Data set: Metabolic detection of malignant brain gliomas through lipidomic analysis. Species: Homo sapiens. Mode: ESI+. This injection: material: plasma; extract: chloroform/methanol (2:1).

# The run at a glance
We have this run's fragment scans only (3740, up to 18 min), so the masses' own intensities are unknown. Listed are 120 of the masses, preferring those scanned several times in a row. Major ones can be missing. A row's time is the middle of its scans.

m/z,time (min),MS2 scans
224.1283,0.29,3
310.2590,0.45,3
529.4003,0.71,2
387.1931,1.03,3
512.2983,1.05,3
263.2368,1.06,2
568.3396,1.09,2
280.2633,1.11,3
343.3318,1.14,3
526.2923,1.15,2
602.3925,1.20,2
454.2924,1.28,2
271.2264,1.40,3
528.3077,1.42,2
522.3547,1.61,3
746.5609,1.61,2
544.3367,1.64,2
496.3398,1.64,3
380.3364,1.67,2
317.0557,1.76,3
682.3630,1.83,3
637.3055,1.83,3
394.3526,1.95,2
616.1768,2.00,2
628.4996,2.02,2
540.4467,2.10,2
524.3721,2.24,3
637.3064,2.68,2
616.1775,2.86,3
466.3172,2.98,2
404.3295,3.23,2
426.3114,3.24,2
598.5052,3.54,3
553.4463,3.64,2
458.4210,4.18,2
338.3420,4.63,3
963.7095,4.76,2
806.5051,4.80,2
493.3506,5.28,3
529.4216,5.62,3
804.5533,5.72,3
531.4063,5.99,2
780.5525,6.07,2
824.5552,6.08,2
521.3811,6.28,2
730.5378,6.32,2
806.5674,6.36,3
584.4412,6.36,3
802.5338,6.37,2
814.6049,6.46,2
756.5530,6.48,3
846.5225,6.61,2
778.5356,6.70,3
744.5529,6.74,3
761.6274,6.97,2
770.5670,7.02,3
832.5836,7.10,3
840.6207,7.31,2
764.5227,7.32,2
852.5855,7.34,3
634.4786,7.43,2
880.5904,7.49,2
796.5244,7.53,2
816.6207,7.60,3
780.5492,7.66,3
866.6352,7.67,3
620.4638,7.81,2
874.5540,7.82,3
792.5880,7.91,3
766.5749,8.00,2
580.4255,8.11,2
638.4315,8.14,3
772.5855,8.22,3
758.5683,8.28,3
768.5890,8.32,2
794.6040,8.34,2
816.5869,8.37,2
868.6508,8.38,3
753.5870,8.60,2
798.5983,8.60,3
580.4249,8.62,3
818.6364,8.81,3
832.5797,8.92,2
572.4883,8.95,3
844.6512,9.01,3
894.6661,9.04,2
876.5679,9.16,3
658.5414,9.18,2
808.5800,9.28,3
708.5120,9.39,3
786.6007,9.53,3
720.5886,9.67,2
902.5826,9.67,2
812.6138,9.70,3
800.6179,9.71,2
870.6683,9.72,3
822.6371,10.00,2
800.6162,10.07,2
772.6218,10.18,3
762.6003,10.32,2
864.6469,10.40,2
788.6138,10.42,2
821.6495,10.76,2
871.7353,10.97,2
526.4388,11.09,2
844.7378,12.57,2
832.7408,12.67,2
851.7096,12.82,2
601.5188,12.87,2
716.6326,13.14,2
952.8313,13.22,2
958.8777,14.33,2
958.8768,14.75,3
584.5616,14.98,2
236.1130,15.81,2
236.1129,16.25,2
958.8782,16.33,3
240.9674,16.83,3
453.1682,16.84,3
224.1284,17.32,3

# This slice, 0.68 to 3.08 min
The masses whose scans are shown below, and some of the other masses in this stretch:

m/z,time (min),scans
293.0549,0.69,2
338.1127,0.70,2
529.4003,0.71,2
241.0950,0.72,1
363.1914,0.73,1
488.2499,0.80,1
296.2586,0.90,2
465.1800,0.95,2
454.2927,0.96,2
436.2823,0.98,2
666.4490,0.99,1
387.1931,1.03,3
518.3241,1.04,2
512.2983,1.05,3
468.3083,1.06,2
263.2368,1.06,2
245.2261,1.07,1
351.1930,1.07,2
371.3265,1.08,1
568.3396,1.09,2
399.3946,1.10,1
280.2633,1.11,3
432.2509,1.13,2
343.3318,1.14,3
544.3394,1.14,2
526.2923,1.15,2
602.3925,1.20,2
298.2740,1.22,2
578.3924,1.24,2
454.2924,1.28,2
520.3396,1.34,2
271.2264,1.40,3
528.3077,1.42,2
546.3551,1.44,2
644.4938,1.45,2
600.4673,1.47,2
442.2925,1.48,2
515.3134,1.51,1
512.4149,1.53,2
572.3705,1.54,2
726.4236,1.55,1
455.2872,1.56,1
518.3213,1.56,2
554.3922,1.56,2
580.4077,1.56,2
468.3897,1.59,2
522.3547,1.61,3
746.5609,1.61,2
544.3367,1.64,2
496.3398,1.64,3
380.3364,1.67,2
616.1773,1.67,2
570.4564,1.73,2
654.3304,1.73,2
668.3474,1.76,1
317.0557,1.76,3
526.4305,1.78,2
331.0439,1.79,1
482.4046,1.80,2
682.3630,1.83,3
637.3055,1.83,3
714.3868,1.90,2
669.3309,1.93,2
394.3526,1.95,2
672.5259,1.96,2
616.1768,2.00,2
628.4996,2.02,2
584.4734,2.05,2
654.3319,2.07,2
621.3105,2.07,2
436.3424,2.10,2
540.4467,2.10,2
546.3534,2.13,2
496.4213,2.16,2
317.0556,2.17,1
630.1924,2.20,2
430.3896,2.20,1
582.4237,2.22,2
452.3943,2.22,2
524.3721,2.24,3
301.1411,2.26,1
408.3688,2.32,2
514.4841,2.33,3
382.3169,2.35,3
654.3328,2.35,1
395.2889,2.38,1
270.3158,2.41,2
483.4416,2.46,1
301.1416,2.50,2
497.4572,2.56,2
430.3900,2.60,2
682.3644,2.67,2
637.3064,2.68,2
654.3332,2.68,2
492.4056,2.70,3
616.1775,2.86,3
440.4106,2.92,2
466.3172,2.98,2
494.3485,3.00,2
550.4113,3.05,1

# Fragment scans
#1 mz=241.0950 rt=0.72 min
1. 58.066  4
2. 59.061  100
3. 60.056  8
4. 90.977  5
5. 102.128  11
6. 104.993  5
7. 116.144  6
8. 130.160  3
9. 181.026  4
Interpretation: Low-mass fragments fit 102.128 C6H16N+, 59.061 C2H7N2+. Ranked ion formulas (unconfirmed): C7H18N2O5P+, score 0.11.

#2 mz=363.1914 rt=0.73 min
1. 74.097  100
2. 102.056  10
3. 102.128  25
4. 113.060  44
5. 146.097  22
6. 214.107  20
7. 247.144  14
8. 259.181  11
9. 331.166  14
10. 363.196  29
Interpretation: Likely Remifentanil Acid, CCC(=O)N(c1ccccc1)C1(C(=O)OC)CCN(CCC(=O)O)CC1 (C19H26N2O5, [M+H]+). Likely class: Piperidines.
Candidates for C19H26N2O5 [M+H]+, with the chance of each:
  Remifentanil Acid, CCC(=O)N(c1ccccc1)C1(C(=O)OC)CCN(CCC(=O)O)CC1 (83%)
  other (17%)
Peaks:
  m/z 363.196 C19H27N2O5+ precursor
  m/z 331.166 C18H23N2O4+ loss of CH4O
  m/z 259.181 C16H23N2O+
  m/z 247.144 C14H19N2O2+
  m/z 214.107 C10H16NO4+ from *C1(C(=O)OC)CCN(CCC(=O)O)CC1
  m/z 146.097 C10H12N+
  m/z 113.060 C6H9O2+
  m/z 102.128 C6H16N+
  m/z 102.056 C4H8NO2+
  m/z 74.097 C4H12N+

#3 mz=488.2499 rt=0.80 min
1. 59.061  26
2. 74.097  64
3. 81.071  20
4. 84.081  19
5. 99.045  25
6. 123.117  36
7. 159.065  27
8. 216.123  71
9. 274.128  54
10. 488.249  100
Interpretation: Ranked ion formulas (unconfirmed): C23H38NO10+, score 0.63. Under C23H38NO10+: peaks explained: 274.128 C12H20NO6+, 216.123 C10H18NO4+, 159.065 C7H11O4+, 123.117 C9H15+, 99.045 C5H7O2+, 81.071 C6H9+.

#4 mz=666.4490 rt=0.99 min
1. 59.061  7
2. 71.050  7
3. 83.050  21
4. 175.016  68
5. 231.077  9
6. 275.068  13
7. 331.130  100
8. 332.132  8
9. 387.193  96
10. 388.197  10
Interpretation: Low-mass fragments fit 83.050 C5H7O+, 71.050 C4H7O+, 59.061 C2H7N2+.

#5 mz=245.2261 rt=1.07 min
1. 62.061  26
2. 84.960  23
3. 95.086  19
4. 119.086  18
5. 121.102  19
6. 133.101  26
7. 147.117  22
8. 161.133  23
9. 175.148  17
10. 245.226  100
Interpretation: Ion formula C18H29+; adduct and structure open.
Candidates for C18H30O [M+H-H2O]+, with the chance of each:
  octadeca-7,9,12,15-tetraen-6-ol, CCC=CCC=CCC=CC=CC(O)CCCCC (44%)
  octadeca-3,6,10,12-tetraen-9-ol, CCC=CCC=CCC(O)C=CC=CCCCCC (6%)
  octadeca-4,6,9,12-tetraen-3-ol, CCCCCC=CCC=CCC=CC=CC(O)CC (4%)
  other (46%)
Peaks:
  m/z 245.226 C18H29+ precursor
  m/z 175.148 C13H19+ loss of C5H10
  m/z 161.133 C12H17+ loss of C6H12
  m/z 147.117 C11H15+ loss of C7H14
  m/z 133.101 C10H13+
  m/z 121.102 C9H13+
  m/z 119.086 C9H11+
  m/z 95.086 C7H11+

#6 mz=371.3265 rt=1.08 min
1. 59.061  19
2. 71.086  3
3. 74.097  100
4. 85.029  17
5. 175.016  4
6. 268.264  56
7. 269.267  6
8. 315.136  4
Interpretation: Tentative composition C21H43N2O3+.
Peaks:
  m/z 268.264 C17H34NO+
  m/z 85.029 C4H5O2+
  m/z 74.097 C4H12N+
  m/z 59.061 C2H7N2+

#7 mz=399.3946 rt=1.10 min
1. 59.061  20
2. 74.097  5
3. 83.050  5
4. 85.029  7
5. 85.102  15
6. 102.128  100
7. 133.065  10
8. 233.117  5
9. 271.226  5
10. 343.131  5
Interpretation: Ranked ion formulas (unconfirmed): C24H51N2O2+, score 0.77. The first would be C24H50N2O2 as [M+H]+. Under C24H51N2O2+: fragments: 102.128 C6H16N+, 85.102 C6H13+, 85.029 C4H5O2+, 83.050 C5H7O+, 74.097 C4H12N+, 59.061 C2H7N2+.

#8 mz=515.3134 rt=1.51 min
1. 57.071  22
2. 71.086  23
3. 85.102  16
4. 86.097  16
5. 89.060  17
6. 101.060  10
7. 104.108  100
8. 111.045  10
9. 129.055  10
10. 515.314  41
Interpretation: Low-mass fragments fit 104.108 C5H14NO+, 89.060 C4H9O2+, 86.097 C5H12N+, 85.102 C6H13+, 71.086 C5H11+, 57.071 C4H9+. Commonly read as 104.108 (choline), 89.060 (polyethylene glycol unit), though other structures fit. Ranked ion formulas (unconfirmed): C26H47N2O6S+, score 0.21.

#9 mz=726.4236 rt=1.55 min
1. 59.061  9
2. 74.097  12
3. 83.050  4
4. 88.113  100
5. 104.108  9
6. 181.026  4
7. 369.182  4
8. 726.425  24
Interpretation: Low-mass fragments fit 104.108 C5H14NO+, 88.113 C5H14N+, 74.097 C4H12N+, 59.061 C2H7N2+.

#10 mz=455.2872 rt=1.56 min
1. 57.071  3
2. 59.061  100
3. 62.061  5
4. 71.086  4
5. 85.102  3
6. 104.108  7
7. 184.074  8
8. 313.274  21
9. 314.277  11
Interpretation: Low-mass fragments fit 104.108 C5H14NO+, 59.061 C2H7N2+.

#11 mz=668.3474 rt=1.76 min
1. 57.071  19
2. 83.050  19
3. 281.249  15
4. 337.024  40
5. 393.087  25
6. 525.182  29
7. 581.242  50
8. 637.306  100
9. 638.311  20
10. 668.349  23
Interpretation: Tentative composition C34H56NO8P2+. Another ion of the same compound would help confirm this.
Peaks:
  m/z 668.349 C34H56NO8P2+ precursor
  m/z 637.306 C33H51O8P2+ loss of CH5N
  m/z 581.242 C29H43O8P2+ loss of C5H13N
  m/z 525.182 C25H35O8P2+
  m/z 393.087 C15H23O8P2+
  m/z 281.249 C18H33O2+
  m/z 83.050 C5H7O+
  m/z 57.071 C4H9+

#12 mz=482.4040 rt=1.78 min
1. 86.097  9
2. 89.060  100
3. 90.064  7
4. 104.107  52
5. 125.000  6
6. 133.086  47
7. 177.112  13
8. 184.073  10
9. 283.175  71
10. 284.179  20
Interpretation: Tentative composition C25H56NO7+.
Peaks:
  m/z 283.175 C12H27O7+

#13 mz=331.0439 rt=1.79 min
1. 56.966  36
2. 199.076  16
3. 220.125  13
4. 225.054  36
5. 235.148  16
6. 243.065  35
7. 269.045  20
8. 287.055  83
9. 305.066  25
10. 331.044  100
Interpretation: Neutral losses: CO2 to 287.055.

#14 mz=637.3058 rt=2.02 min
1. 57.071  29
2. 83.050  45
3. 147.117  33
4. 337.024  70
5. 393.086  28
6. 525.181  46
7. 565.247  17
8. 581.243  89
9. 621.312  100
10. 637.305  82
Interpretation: Tentative composition C33H51O8P2+.
Peaks:
  m/z 637.305 C33H51O8P2+ precursor
  m/z 581.243 C29H43O8P2+ loss of C4H8
  m/z 565.247 C29H43O7P2+ loss of C4H8O
  m/z 525.181 C25H35O8P2+
  m/z 393.086 C15H23O8P2+
  m/z 337.024 C11H15O8P2+
  m/z 147.117 C11H15+
  m/z 83.050 C5H7O+
  m/z 57.071 C4H9+

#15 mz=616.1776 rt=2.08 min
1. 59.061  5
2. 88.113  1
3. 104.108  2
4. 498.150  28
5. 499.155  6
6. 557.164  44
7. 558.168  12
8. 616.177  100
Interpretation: Low-mass fragments fit 104.108 C5H14NO+, 59.061 C2H7N2+.

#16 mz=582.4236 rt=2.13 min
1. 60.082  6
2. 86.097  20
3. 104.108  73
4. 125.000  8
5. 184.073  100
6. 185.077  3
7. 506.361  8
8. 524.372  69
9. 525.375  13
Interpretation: Low-mass fragments fit 104.108 C5H14NO+, 86.097 C5H12N+, 60.082 C3H10N+. Commonly read as 104.108 (choline), though other structures fit.

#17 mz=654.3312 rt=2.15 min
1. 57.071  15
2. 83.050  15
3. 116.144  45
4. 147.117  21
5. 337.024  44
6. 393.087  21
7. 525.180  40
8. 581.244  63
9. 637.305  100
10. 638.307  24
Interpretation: Tentative composition C33H54NO8P2+. A better scan would help confirm this.
Peaks:
  m/z 637.305 C33H51O8P2+ loss of NH3
  m/z 581.244 C29H43O8P2+ loss of C4H11N
  m/z 525.180 C25H35O8P2+
  m/z 393.087 C15H23O8P2+
  m/z 337.024 C11H15O8P2+
  m/z 147.117 C11H15+
  m/z 83.050 C5H7O+
  m/z 57.071 C4H9+

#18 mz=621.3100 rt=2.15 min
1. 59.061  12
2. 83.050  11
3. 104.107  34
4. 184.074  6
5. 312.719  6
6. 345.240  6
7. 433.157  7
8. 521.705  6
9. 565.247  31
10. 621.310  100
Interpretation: Tentative composition C33H51O7P2+. A better scan would help confirm this.

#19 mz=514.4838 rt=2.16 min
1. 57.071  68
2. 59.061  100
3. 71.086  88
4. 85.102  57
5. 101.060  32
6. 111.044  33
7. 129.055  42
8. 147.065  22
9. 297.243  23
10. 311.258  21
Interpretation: C31H64NO4+; most likely C31H60O4 as [M+NH4]+. No structure assigned. Likely class: Fatty Acyls.
Candidates for C31H60O4 [M+NH4]+, with the chance of each:
  1-O-dodecyl 6-O-tridecyl hexanedioate, CCCCCCCCCCCCCOC(=O)CCCCC(=O)OCCCCCCCCCCCC (11%)
  CC(C)CCCCCCCCCCOC(=O)CCCCC(=O)OCCCCCCCCCC(C)C (in silico) (4%)
  other (85%)
Peaks:
  m/z 147.065 C6H11O4+
  m/z 129.055 C6H9O3+
  m/z 111.044 C6H7O2+
  m/z 101.060 C5H9O2+
  m/z 85.102 C6H13+
  m/z 71.086 C5H11+
  m/z 57.071 C4H9+

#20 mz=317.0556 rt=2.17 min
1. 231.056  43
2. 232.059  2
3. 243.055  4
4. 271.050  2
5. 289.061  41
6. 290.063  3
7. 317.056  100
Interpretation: Neutral losses: CO to 289.061, C2H2O3 to 243.055, C3H2O3 to 231.056. Ranked ion formulas (unconfirmed): C10H13N4O6S+, score 0.34.

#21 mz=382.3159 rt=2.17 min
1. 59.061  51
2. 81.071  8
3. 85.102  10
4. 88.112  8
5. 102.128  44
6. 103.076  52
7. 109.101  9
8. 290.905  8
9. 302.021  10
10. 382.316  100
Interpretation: Low-mass fragments fit 109.101 C8H13+, 102.128 C6H16N+, 88.112 C5H14N+, 85.102 C6H13+, 81.071 C6H9+, 59.061 C2H7N2+.

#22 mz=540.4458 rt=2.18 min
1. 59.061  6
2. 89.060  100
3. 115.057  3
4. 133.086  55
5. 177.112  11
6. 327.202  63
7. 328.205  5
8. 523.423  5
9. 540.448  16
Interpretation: Tentatively CCCCCCCCCCCCCCOCCOCCOCCOCCOCCOCCOCCO or a related isomer (C28H58O8, [M+NH4]+).
Peaks:
  m/z 540.448 C28H62NO8+ precursor
  m/z 523.423 C28H59O8+ loss of NH3
  m/z 327.202 C14H31O8+

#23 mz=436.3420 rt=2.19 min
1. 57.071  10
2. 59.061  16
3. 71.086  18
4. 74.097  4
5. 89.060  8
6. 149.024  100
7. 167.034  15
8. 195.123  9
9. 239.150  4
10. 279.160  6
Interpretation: C26H46NO4+; most likely C26H42O4 as [M+NH4]+. No structure assigned.
Peaks:
  m/z 279.160 C16H23O4+
  m/z 167.034 C8H7O4+
  m/z 149.024 C8H5O3+
  m/z 71.086 C5H11+
  m/z 57.071 C4H9+

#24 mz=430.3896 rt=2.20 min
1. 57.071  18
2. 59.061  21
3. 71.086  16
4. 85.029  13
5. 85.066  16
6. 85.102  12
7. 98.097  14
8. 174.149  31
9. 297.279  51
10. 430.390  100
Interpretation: C25H52NO4+; most likely C25H51NO4 as [M+H]+. No structure assigned. Likely class: Fatty Acyls.
Peaks:
  m/z 430.390 C25H52NO4+ precursor
  m/z 297.279 C19H37O2+
  m/z 174.149 C9H20NO2+
  m/z 98.097 C6H12N+
  m/z 85.102 C6H13+
  m/z 85.066 C5H9O+
  m/z 85.029 C4H5O2+
  m/z 71.086 C5H11+
  m/z 57.071 C4H9+

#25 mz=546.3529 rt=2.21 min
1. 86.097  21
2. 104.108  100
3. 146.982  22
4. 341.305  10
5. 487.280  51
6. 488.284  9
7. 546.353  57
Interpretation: C26H54NNaO7P+; most likely C26H54NO7P as [M+Na]+. No structure assigned. Likely class: Glycerophospholipids.
Peaks:
  m/z 546.353 C26H54NNaO7P+ precursor
  m/z 487.280 C23H45NaO7P+ loss of C3H9N
  m/z 341.305 C21H41O3+
  m/z 146.982 C2H5NaO4P+
  m/z 104.108 C5H14NO+
  m/z 86.097 C5H12N+

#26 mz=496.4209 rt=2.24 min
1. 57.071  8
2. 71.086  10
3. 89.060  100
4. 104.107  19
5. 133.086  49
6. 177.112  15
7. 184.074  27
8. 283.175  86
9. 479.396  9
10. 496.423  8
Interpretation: C26H58NO7+; most likely C26H54O7 as [M+NH4]+. No structure assigned.
Peaks:
  m/z 496.423 C26H58NO7+ precursor
  m/z 479.396 C26H55O7+ loss of NH3
  m/z 283.175 C12H27O7+
  m/z 71.086 C5H11+
  m/z 57.071 C4H9+

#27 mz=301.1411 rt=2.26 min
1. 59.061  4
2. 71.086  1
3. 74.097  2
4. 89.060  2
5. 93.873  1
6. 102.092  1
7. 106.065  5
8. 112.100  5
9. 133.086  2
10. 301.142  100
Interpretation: Low-mass fragments fit 106.065 C7H8N+, 89.060 C4H9O2+, 74.097 C4H12N+, 71.086 C5H11+, 59.061 C2H7N2+. Commonly read as 89.060 (polyethylene glycol unit), though other structures fit.

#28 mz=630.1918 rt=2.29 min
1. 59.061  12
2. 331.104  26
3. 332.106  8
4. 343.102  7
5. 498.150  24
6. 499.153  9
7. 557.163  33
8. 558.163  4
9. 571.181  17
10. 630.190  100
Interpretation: Neutral losses: C5H8O4 to 498.150. Low-mass fragments fit 59.061 C2H7N2+.

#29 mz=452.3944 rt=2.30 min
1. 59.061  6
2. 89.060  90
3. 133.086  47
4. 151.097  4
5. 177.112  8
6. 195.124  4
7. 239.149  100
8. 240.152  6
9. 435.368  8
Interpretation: [M+NH4]+ of C24H50O6; probably CCCCCCCCCCCCCCOCCOCCOCCOCCOCCO or a near isomer.
Peaks:
  m/z 435.368 C24H51O6+ loss of NH3
  m/z 239.149 C10H23O6+
  m/z 151.097 C6H15O4+

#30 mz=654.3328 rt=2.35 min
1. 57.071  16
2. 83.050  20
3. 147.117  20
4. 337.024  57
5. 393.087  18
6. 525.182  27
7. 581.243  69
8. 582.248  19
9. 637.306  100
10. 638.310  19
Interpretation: Tentative composition C33H54NO8P2+.
Candidates for C33H50O8P2 [M+NH4]+, with the chance of each:
  CC(C)(C)c1ccc(OP2(=O)OCC3(CO2)COP(=O)(Oc2ccc(C(C)(C)C)cc2C(C)(C)C)OC3)c(C(C)(C)C)c1 (51%)
  other (49%)
Peaks:
  m/z 637.306 C33H51O8P2+ loss of NH3
  m/z 581.243 C29H43O8P2+ loss of C4H11N
  m/z 525.182 C25H35O8P2+
  m/z 393.087 C15H23O8P2+
  m/z 337.024 C11H15O8P2+
  m/z 147.117 C11H15+
  m/z 83.050 C5H7O+
  m/z 57.071 C4H9+

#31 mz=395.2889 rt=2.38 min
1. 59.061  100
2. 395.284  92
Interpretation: Low-mass fragments fit 59.061 C2H7N2+. Ranked ion formulas (unconfirmed): C22H39N2O4+, score 0.31.

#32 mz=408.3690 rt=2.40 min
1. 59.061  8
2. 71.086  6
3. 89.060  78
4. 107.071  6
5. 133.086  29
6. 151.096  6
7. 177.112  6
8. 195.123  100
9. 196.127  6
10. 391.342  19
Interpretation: Tentatively 2-[2-[2-(2-tetradecoxyethoxy)ethoxy]ethoxy]ethanol, CCCCCCCCCCCCCCOCCOCCOCCOCCO or a related isomer (C22H46O5, [M+NH4]+).
Peaks:
  m/z 391.342 C22H47O5+ loss of NH3
  m/z 195.123 C8H19O5+
  m/z 151.096 C6H15O4+
  m/z 107.071 C4H11O3+
  m/z 71.086 C5H11+

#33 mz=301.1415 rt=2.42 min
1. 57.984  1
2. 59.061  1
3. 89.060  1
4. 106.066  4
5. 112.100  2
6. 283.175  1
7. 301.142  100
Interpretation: Low-mass fragments fit 106.066 C7H8N+, 89.060 C4H9O2+, 59.061 C2H7N2+. Commonly read as 89.060 (polyethylene glycol unit), though other structures fit.

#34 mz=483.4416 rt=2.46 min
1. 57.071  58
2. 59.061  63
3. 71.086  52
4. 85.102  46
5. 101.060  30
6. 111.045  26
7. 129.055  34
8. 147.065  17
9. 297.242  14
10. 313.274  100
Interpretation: C30H59O4+; most likely C30H58O4 as [M+H]+. No structure assigned. Likely class: Fatty Acyls. A better scan would help confirm this.
Candidates for C30H58O4 [M+H]+, with the chance of each:
  bis(10-methylundecyl) hexanedioate, CC(C)CCCCCCCCCOC(=O)CCCCC(=O)OCCCCCCCCCC(C)C (21%)
  didodecyl hexanedioate, CCCCCCCCCCCCOC(=O)CCCCC(=O)OCCCCCCCCCCCC (8%)
  bis(2-ethyldecyl) hexanedioate, CCCCCCCCC(CC)COC(=O)CCCCC(=O)OCC(CC)CCCCCCCC (4%)
  bis(2-butyloctyl) hexanedioate, CCCCCCC(CCCC)COC(=O)CCCCC(=O)OCC(CCCC)CCCCCC (4%)
  other (63%)
Peaks:
  m/z 313.274 C19H37O3+
  m/z 297.242 C18H33O3+
  m/z 147.065 C6H11O4+
  m/z 129.055 C6H9O3+
  m/z 111.045 C6H7O2+
  m/z 101.060 C5H9O2+
  m/z 85.102 C6H13+
  m/z 71.086 C5H11+
  m/z 57.071 C4H9+

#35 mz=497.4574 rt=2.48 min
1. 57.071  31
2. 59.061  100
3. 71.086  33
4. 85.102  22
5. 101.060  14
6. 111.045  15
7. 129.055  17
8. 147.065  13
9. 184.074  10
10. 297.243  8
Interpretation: Ion formula C31H61O4+; adduct and structure open. Likely class: Fatty Acyls.
Peaks:
  m/z 297.243 C18H33O3+
  m/z 147.065 C6H11O4+
  m/z 129.055 C6H9O3+
  m/z 111.045 C6H7O2+
  m/z 101.060 C5H9O2+
  m/z 85.102 C6H13+
  m/z 71.086 C5H11+
  m/z 57.071 C4H9+

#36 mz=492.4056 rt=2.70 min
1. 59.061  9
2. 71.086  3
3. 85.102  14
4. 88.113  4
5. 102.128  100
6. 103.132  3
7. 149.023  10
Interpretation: Tentative composition C30H54NO4+.
Peaks:
  m/z 149.023 C8H5O3+
  m/z 85.102 C6H13+

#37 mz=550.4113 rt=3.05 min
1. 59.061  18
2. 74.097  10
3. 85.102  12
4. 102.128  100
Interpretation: Low-mass fragments fit 102.128 C6H16N+, 85.102 C6H13+, 74.097 C4H12N+, 59.061 C2H7N2+.

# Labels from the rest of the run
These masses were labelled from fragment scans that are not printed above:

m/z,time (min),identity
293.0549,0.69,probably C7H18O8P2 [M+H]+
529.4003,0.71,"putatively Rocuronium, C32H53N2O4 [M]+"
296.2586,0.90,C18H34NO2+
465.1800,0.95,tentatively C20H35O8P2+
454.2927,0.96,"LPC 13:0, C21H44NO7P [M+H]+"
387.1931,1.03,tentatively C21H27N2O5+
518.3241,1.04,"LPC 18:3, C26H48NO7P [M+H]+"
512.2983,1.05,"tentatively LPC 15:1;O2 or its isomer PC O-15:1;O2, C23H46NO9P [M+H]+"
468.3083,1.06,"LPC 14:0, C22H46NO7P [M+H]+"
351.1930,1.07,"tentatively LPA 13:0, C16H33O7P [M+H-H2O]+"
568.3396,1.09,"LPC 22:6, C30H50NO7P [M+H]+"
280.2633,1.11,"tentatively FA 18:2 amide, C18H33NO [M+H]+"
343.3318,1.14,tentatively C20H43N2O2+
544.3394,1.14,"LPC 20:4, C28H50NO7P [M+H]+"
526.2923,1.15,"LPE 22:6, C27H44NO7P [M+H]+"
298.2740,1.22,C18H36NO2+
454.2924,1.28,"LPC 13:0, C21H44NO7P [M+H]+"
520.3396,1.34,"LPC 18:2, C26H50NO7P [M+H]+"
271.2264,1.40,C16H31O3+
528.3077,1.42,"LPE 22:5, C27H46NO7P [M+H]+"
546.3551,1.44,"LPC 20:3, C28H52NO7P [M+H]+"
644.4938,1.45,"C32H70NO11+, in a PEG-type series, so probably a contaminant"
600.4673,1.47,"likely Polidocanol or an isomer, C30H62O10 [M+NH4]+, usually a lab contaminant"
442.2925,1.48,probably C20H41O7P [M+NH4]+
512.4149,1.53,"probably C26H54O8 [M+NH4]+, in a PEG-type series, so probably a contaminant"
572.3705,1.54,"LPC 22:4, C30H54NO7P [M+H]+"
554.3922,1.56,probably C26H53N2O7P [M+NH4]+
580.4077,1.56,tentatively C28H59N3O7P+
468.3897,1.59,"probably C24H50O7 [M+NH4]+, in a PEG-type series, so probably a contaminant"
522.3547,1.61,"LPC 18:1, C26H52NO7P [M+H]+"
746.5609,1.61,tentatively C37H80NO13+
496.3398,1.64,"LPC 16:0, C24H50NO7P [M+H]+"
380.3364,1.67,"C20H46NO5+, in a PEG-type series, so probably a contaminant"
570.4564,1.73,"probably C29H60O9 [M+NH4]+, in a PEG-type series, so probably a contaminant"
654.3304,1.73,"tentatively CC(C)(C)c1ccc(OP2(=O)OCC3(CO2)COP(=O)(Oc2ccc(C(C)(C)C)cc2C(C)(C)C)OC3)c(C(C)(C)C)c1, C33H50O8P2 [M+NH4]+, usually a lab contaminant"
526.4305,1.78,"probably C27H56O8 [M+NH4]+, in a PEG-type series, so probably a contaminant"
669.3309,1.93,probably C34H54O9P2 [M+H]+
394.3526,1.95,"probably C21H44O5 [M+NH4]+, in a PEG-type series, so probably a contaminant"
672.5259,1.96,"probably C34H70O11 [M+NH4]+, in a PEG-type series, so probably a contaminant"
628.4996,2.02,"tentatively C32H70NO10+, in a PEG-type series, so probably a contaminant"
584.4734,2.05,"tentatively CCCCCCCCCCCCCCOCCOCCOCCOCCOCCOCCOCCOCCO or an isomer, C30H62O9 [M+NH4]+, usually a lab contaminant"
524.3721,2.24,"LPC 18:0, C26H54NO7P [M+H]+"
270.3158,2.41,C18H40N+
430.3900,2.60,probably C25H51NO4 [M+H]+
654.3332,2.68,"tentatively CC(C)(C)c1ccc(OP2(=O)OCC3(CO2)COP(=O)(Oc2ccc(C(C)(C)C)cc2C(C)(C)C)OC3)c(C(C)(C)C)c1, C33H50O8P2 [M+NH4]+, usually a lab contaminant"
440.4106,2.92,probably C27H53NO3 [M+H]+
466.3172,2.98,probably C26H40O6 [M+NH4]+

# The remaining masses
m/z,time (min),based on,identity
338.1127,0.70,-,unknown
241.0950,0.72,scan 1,unknown
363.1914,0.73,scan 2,"likely Remifentanil Acid, C19H26N2O5 [M+H]+"
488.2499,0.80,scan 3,unknown
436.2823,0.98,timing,probably [M+H-H2O]+ of the molecule that gives 454.2927 (LPC 13:0)
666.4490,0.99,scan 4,unknown
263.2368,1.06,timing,probably [M+H-NH3]+ of the molecule that gives 280.2633 (tentatively FA 18:2 amide)
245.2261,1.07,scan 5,C18H29+
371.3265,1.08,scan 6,tentatively C21H43N2O3+
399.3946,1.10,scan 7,unknown
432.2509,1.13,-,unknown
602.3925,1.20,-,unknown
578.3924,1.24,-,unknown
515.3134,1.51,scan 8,unknown
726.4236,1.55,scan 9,unknown
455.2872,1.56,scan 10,unknown
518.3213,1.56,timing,probably [M+Na]+ of the molecule that gives 496.3398 (LPC 16:0)
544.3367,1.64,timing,probably [M+Na]+ of the molecule that gives 522.3547 (LPC 18:1)
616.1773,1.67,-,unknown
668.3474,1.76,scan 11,tentatively C34H56NO8P2+
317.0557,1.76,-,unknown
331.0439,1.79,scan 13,unknown
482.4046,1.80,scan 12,"tentatively C25H56NO7+, in a PEG-type series, so probably a contaminant"
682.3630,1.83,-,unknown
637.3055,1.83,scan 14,tentatively C33H51O8P2+
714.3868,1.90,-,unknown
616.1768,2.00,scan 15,unknown
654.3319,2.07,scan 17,tentatively C33H54NO8P2+
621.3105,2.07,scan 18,tentatively C33H51O7P2+
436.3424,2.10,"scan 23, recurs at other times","probably C26H42O4 [M+NH4]+ (perhaps background, or a peak's tail)"
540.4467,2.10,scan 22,"tentatively CCCCCCCCCCCCCCOCCOCCOCCOCCOCCOCCOCCO or an isomer, C28H58O8 [M+NH4]+, usually a lab contaminant"
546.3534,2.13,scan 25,probably C26H54NO7P [M+Na]+
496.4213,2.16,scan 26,"probably C26H54O7 [M+NH4]+, in a PEG-type series, so probably a contaminant"
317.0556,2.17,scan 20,unknown
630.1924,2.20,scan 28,unknown
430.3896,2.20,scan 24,probably C25H51NO4 [M+H]+
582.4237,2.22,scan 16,unknown
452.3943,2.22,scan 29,"likely CCCCCCCCCCCCCCOCCOCCOCCOCCOCCO or an isomer, C24H50O6 [M+NH4]+, usually a lab contaminant"
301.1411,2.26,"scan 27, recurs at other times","unknown (perhaps background, or a peak's tail)"
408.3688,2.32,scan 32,"tentatively 2-[2-[2-(2-tetradecoxyethoxy)ethoxy]ethoxy]ethanol or an isomer, C22H46O5 [M+NH4]+, usually a lab contaminant"
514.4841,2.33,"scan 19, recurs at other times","probably C31H60O4 [M+NH4]+ (perhaps background, or a peak's tail)"
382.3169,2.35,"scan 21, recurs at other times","unknown (perhaps background, or a peak's tail)"
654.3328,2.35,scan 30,tentatively C33H54NO8P2+
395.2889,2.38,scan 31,unknown
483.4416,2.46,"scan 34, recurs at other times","probably C30H58O4 [M+H]+ (perhaps background, or a peak's tail)"
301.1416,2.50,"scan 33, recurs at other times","unknown (perhaps background, or a peak's tail)"
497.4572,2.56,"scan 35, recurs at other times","C31H61O4+ (perhaps background, or a peak's tail)"
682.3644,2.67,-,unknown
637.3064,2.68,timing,"probably [M+H]+ of the molecule that gives 654.3332 (C33H50O8P2), usually a lab contaminant"
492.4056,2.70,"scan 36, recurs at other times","tentatively C30H54NO4+ (perhaps background, or a peak's tail)"
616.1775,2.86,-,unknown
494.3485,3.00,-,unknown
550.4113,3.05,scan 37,unknown

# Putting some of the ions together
- At 0.96 min, 2 masses probably come from one molecule, LPC 13:0 (C21H44NO7P): 454.2927 [M+H]+ and 436.2823 [M+H-H2O]+.
- At 1.11 min, 2 masses probably come from one molecule, tentatively FA 18:2 amide (C18H33NO): 280.2633 [M+H]+ and 263.2368 [M+H-NH3]+.
- At 1.61 min, 2 masses probably come from one molecule, LPC 18:1 (C26H52NO7P): 522.3547 [M+H]+ and 544.3367 [M+Na]+.
- At 1.64 min, 2 masses probably come from one molecule, LPC 16:0 (C24H50NO7P): 496.3398 [M+H]+ and 518.3213 [M+Na]+.
- At 2.68 min, 2 masses probably come from one molecule, tentatively CC(C)(C)c1ccc(OP2(=O)OCC3(CO2)COP(=O)(Oc2ccc(C(C)(C)C)cc2C(C)(C)C)OC3)c(C(C)(C)C)c1 (C33H50O8P2), usually a lab contaminant: 654.3332 [M+NH4]+ and 637.3064 [M+H]+.